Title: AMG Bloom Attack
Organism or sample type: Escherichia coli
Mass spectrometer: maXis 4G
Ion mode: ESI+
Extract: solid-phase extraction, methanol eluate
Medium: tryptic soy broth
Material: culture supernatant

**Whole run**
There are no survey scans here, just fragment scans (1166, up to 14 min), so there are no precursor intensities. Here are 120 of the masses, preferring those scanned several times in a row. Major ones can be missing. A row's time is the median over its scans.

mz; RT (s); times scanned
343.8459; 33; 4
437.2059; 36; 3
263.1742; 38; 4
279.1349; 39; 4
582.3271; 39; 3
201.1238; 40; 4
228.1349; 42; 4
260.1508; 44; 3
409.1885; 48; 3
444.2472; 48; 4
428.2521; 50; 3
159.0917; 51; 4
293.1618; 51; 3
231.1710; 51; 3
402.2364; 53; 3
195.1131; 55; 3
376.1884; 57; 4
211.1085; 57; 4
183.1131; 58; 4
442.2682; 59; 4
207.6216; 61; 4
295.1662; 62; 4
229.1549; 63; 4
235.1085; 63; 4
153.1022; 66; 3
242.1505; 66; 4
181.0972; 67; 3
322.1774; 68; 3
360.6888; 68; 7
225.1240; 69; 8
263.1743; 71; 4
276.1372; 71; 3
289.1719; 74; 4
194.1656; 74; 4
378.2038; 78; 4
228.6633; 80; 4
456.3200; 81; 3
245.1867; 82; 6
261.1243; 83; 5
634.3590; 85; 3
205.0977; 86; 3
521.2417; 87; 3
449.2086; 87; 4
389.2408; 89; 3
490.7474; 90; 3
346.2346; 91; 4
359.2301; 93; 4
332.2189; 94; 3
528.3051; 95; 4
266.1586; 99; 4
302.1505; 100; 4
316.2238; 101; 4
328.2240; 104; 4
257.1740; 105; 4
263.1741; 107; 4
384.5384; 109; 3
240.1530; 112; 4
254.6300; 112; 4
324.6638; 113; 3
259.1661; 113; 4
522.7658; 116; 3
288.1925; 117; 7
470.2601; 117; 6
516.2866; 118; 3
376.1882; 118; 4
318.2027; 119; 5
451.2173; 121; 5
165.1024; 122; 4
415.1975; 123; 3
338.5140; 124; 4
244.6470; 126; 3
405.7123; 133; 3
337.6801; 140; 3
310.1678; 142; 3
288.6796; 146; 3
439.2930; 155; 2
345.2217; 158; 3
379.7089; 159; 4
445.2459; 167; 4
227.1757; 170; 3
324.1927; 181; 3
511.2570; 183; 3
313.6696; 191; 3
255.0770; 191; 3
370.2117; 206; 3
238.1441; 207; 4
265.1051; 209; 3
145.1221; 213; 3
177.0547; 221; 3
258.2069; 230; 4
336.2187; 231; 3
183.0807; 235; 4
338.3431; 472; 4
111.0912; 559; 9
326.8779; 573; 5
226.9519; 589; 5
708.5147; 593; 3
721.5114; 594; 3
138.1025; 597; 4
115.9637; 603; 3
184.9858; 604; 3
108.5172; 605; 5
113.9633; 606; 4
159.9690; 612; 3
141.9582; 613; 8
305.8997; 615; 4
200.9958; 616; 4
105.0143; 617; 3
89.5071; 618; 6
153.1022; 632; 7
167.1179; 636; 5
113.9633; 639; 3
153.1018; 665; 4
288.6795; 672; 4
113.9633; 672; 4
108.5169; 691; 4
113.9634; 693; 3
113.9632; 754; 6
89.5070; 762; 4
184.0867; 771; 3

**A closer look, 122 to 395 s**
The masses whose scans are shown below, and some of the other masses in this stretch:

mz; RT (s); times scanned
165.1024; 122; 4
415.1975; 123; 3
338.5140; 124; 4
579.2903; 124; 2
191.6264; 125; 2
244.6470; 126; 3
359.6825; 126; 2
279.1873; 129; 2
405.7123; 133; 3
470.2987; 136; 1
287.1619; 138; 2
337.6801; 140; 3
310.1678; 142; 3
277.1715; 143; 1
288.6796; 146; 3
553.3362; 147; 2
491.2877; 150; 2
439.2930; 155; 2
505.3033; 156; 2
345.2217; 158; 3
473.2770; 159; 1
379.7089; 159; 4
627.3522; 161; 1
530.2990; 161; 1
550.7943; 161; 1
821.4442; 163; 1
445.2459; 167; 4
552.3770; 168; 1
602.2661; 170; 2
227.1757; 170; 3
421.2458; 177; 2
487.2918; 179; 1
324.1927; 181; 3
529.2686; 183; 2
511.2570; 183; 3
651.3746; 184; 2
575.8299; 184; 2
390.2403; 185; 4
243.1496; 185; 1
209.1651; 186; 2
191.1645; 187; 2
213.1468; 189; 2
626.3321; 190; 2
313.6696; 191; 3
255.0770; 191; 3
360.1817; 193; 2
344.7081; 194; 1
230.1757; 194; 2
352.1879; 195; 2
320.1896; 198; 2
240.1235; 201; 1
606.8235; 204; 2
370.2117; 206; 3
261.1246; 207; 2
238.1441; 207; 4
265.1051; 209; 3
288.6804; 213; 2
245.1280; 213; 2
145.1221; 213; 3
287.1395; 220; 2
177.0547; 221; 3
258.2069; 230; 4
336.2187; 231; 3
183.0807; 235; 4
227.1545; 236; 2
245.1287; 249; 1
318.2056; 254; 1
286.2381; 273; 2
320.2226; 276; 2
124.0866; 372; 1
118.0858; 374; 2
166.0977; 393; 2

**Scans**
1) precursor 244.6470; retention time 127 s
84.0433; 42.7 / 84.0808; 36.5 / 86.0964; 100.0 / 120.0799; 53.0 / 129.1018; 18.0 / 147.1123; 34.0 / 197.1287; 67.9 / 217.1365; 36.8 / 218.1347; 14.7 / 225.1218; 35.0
Not annotated.

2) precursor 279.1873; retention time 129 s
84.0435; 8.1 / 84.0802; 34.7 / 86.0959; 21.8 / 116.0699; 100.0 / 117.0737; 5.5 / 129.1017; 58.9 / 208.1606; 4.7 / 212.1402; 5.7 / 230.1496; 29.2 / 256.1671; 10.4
Small ions: 86.0959 C5H12N+, 84.0802 C5H10N+.

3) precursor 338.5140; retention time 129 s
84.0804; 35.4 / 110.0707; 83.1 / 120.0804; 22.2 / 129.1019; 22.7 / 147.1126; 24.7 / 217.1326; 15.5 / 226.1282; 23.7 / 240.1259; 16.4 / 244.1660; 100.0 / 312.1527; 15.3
Small ions: 84.0804 C5H10N+.

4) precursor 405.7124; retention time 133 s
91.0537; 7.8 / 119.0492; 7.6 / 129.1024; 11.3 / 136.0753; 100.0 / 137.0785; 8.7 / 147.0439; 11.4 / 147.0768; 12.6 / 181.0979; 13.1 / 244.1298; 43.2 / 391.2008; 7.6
Unknown.

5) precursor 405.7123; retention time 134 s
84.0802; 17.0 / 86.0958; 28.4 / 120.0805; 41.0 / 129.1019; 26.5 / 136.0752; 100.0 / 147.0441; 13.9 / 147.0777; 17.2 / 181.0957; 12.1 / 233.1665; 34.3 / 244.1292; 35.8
Small ions: 86.0958 C5H12N+, 84.0802 C5H10N+.

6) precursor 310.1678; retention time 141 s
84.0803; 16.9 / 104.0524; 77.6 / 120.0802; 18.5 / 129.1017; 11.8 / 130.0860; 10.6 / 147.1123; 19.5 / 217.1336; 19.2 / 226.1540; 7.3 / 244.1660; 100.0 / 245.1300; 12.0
Ion formula probably C16H24NO5+. Possibly formed in the source.

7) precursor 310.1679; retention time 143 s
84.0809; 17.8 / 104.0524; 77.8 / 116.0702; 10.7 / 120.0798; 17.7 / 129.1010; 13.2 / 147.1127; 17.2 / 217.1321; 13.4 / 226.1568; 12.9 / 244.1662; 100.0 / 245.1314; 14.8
Ion formula probably C16H24NO5+. Possibly formed in the source.

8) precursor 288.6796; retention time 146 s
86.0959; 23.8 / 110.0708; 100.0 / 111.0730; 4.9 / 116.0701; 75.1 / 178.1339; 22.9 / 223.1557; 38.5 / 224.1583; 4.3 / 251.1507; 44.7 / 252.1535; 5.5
Small ions: 86.0959 C5H12N+.

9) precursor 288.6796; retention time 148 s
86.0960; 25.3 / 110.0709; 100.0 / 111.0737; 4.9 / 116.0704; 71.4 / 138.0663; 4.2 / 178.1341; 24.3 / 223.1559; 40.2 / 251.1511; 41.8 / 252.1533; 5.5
Small ions: 86.0960 C5H12N+.

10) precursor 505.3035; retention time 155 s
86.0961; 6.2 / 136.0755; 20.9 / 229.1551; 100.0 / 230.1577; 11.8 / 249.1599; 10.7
Peaks explained: 249.1599 C14H21N2O2+, 229.1551 C11H21N2O3+, 136.0755 C8H10NO+, 86.0961 C5H12N+. Tentatively CCC(C)C(NC(=O)C1CCCN1C(=O)C(NC(=O)C(N)Cc1ccc(O)cc1)C(C)CC)C(=O)O or a related isomer (C26H40N4O6, [M+H]+). Likely class: Polypeptides.
Candidates for C26H40N4O6 [M+H]+, with the chance of each: CCC(C)C(NC(=O)C1CCCN1C(=O)C(NC(=O)C(N)Cc1ccc(O)cc1)C(C)CC)C(=O)O 0.38; CCC(C)C(NC(=O)C1CCCN1C(=O)C(CC(C)C)NC(=O)C(N)Cc1ccc(O)cc1)C(=O)O (in silico) 0.03; CCC(C)C(NC(=O)C(N)Cc1ccc(O)cc1)C(=O)N1CCCC1C(=O)NC(CC(C)C)C(=O)O (in silico) 0.03; not listed 0.56

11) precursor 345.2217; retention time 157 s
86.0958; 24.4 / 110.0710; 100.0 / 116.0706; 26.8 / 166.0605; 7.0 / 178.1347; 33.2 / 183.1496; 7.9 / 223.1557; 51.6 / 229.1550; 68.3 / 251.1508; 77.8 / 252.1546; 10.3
Likely magnesium adduct ion: MgC13H34N2O5Na+.

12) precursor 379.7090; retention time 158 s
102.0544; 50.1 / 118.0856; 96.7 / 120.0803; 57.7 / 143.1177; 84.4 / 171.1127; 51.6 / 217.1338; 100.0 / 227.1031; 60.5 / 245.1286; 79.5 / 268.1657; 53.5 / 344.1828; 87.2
Small ions: 118.0856 C5H12NO2+, 102.0544 C4H8NO2+.

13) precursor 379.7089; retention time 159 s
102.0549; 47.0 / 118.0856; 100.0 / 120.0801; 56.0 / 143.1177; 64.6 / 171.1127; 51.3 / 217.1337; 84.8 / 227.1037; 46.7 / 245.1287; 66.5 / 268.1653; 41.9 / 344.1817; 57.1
Small ions: 118.0856 C5H12NO2+, 102.0549 C4H8NO2+.

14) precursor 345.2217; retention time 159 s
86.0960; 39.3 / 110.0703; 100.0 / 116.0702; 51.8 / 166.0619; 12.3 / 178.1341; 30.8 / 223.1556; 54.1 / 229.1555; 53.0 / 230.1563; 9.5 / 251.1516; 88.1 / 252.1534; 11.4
Likely magnesium adduct ion: MgC13H34N2O5Na+.

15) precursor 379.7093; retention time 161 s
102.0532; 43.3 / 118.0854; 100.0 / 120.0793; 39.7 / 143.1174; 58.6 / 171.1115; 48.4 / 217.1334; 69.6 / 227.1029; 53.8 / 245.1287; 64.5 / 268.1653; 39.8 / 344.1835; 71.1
Small ions: 118.0854 C5H12NO2+, 102.0532 C4H8NO2+.

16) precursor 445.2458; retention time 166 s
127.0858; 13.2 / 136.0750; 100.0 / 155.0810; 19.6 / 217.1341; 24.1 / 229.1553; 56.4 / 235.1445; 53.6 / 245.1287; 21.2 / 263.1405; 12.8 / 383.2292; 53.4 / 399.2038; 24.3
Losses from the precursor: C2H6O to 399.2038.

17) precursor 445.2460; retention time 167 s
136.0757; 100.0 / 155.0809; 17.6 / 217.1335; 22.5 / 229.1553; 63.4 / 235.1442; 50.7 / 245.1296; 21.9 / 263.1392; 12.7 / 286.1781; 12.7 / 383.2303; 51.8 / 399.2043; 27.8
Losses from the precursor: C2H6O to 399.2043.

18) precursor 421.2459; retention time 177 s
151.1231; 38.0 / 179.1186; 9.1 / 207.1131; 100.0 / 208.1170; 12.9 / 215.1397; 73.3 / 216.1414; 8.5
Assigned ions: 215.1397 C10H19N2O3+, 207.1131 C11H15N2O2+. C21H33N4O5+; most likely C21H32N4O5 as [M+H]+. No structure assigned. Likely class: Carboxylic acids and derivatives.

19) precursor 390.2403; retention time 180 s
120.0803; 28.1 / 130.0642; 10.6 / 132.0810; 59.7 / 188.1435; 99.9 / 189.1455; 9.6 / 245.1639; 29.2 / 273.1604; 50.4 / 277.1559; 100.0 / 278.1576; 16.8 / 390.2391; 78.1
Assigned product ions: 273.1604 C16H21N2O2+, 188.1435 C13H18N+, 132.0810 C9H10N+. Ion formula probably C21H32N3O4+.

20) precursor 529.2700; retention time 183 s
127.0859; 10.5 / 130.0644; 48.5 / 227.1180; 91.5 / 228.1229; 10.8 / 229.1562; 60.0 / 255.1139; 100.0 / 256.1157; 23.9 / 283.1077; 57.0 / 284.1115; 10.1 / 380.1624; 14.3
Ion formula probably C27H37N4O7+. This ion alone may not settle the call.

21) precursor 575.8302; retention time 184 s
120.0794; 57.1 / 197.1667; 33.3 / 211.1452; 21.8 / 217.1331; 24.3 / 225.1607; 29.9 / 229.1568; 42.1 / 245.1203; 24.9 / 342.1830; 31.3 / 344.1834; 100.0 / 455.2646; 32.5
Unassigned.

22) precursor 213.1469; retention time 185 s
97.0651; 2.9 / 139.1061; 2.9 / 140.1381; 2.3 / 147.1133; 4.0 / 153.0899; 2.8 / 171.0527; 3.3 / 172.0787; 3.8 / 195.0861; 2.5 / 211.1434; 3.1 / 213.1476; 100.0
Ion formula probably C10H22NaO3+. This ion alone may not settle the call.

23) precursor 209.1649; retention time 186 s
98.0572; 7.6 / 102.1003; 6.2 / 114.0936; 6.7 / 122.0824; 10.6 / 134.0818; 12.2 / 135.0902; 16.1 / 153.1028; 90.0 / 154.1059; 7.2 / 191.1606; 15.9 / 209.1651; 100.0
Losses from the precursor: C4H8 to 153.1028. Assigned product ions: 153.1028 C8H13N2O+, 135.0902 C8H11N2+. Ion formula probably C12H21N2O+.

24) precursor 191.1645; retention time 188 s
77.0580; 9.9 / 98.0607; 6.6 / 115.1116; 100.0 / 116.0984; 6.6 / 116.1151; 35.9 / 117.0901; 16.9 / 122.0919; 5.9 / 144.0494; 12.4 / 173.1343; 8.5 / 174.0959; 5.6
C10H23O3+; most likely C10H22O3 as [M+H]+. No structure assigned. Likely class: Organooxygen compounds. A better scan would help confirm this.

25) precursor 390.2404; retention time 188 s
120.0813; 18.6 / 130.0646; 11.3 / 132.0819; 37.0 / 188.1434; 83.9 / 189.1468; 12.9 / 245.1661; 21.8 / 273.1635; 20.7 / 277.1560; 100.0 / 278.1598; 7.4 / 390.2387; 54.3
Assigned product ions: 245.1661 C15H21N2O+, 188.1434 C13H18N+, 132.0819 C9H10N+, 130.0646 C9H8N+, 120.0813 C8H10N+. Ion formula probably C21H32N3O4+.

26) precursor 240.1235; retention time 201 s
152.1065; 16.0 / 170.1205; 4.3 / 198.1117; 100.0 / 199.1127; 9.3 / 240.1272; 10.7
Assigned product ions: 198.1117 C10H16NO3+, 152.1065 C9H14NO+. C12H18NO4+; most likely C12H17NO4 as [M+H]+. No structure assigned. Likely class: Carboxylic acids and derivatives.

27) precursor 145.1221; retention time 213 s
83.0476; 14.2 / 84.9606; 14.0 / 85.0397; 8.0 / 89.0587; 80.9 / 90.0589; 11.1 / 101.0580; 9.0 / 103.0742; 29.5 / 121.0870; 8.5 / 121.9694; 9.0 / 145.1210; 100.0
Fragment formulas: 103.0742 C5H11O2+, 101.0580 C5H9O2+, 83.0476 C5H7O+. C8H17O2+; most likely C8H16O2 as [M+H]+. No structure assigned.
Candidates for C8H16O2 [M+H]+, with the chance of each: octanoate, CCCCCCCC(=O)O 0.38; Methyl heptanoate, CCCCCCC(=O)OC 0.07; not listed 0.55

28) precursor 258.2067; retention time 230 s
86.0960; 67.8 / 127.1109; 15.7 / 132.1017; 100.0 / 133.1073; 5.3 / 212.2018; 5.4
Assigned ions: 132.1017 C6H14NO2+, 127.1109 C8H15O+, 86.0960 C5H12N+. C14H28NO3+; most likely C14H27NO3 as [M+H]+. No structure assigned. Likely class: Carboxylic acids and derivatives.
Candidates for C14H27NO3 [M+H]+, with the chance of each: Leu-C8:0, CCCCCCCC(=O)NC(CC(C)C)C(=O)O 0.14; 3-methyl-2-(octanoylamino)pentanoic acid, CCCCCCCC(=O)NC(C(=O)O)C(C)CC (in silico) 0.06; not listed 0.80

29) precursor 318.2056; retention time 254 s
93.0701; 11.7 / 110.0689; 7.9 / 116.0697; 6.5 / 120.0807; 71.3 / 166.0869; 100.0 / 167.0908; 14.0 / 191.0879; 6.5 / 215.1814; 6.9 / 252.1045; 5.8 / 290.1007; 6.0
Peaks explained: 215.1814 C16H23+, 166.0869 C9H12NO2+, 120.0807 C8H10N+, 93.0701 C7H9+. The ion is C19H28NO3+. Likely class: Carboxylic acids and derivatives.

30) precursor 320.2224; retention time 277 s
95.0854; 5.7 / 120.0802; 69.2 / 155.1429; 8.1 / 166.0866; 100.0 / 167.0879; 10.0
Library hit: Phe-C10:0; C19H29NO3; [M+H]+; CCCCCCCCCC(=O)NC(Cc1ccccc1)C(=O)O.

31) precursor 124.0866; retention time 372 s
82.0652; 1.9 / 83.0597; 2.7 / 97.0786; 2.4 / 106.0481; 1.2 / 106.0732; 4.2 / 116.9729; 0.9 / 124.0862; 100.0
Fragment formulas: 83.0597 C4H7N2+, 82.0652 C5H8N+. The ion is C6H10N3+.

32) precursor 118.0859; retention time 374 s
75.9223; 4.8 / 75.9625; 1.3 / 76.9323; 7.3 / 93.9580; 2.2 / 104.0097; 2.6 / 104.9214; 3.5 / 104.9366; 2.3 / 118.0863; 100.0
Ion formula probably C5H12NO2+.

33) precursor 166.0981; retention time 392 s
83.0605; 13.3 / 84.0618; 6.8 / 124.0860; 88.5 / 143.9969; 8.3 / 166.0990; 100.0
Fragment formulas: 124.0860 C6H10N3+, 83.0605 C4H7N2+. C8H12N3O+; most likely C8H11N3O as [M+H]+. No structure assigned.

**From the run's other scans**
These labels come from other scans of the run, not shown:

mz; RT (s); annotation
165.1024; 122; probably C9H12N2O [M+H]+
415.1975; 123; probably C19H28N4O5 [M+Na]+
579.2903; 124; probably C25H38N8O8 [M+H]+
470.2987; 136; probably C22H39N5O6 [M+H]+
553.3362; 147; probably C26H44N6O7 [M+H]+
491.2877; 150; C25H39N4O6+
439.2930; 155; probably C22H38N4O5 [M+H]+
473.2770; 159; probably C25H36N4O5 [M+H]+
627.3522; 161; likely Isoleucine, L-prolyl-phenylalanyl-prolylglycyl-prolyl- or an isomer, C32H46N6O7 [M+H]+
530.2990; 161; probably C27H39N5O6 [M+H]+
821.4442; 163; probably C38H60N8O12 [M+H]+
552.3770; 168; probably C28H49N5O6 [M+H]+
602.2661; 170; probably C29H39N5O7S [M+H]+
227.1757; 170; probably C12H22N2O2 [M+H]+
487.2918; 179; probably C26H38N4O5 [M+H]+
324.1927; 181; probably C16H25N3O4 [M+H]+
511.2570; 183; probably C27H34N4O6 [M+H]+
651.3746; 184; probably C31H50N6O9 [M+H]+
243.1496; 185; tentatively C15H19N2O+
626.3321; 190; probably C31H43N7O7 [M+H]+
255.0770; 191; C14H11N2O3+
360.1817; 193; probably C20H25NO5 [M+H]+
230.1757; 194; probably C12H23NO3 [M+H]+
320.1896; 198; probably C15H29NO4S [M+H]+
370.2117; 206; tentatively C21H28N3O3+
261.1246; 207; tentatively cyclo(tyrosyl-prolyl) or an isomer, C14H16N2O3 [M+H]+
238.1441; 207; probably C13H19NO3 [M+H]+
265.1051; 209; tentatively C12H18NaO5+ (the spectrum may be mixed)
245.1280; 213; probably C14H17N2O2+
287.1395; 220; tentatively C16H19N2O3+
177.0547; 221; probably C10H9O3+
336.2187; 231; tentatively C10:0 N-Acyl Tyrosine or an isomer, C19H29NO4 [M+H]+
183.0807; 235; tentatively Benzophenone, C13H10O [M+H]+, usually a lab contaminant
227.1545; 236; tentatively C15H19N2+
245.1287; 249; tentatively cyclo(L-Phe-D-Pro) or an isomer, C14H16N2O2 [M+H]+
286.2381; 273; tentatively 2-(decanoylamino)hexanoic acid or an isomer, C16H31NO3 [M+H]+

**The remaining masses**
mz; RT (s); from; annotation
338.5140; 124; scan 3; no label
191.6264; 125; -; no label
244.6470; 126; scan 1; no label
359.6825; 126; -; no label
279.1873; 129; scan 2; no label
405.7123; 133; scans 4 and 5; no label
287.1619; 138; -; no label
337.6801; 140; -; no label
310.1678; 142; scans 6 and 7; tentatively C16H24NO5+
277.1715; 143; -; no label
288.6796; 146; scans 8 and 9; no label
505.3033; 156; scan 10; tentatively CCC(C)C(NC(=O)C1CCCN1C(=O)C(NC(=O)C(N)Cc1ccc(O)cc1)C(C)CC)C(=O)O or an isomer, C26H40N4O6 [M+H]+
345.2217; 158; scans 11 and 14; probably a magnesium adduct ion
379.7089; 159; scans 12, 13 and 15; no label
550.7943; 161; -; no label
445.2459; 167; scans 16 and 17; no label
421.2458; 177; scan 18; probably C21H32N4O5 [M+H]+
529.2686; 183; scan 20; tentatively C27H37N4O7+
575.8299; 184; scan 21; no label
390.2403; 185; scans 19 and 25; tentatively C21H32N3O4+
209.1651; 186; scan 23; tentatively C12H21N2O+
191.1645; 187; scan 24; probably C10H22O3 [M+H]+
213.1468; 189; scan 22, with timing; probably [M+Na]+ of the molecule that gives 191.1645 (C10H22O3)
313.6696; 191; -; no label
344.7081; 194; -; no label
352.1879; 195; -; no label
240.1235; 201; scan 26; probably C12H17NO4 [M+H]+
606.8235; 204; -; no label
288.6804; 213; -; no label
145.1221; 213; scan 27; probably C8H16O2 [M+H]+
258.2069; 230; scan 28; probably C14H27NO3 [M+H]+
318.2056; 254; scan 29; C19H28NO3+
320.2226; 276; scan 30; putatively Phe-C10:0, C19H29NO3 [M+H]+
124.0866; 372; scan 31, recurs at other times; probably C6H10N3+ (perhaps background, or a peak's tail)
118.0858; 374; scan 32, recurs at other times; tentatively C5H12NO2+ (perhaps background, or a peak's tail)
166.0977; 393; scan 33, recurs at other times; probably C8H11N3O [M+H]+ (perhaps background, or a peak's tail)

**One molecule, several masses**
- At 187 s, 2 masses probably come from one molecule, C10H22O3: 191.1645 [M+H]+ and 213.1468 [M+Na]+.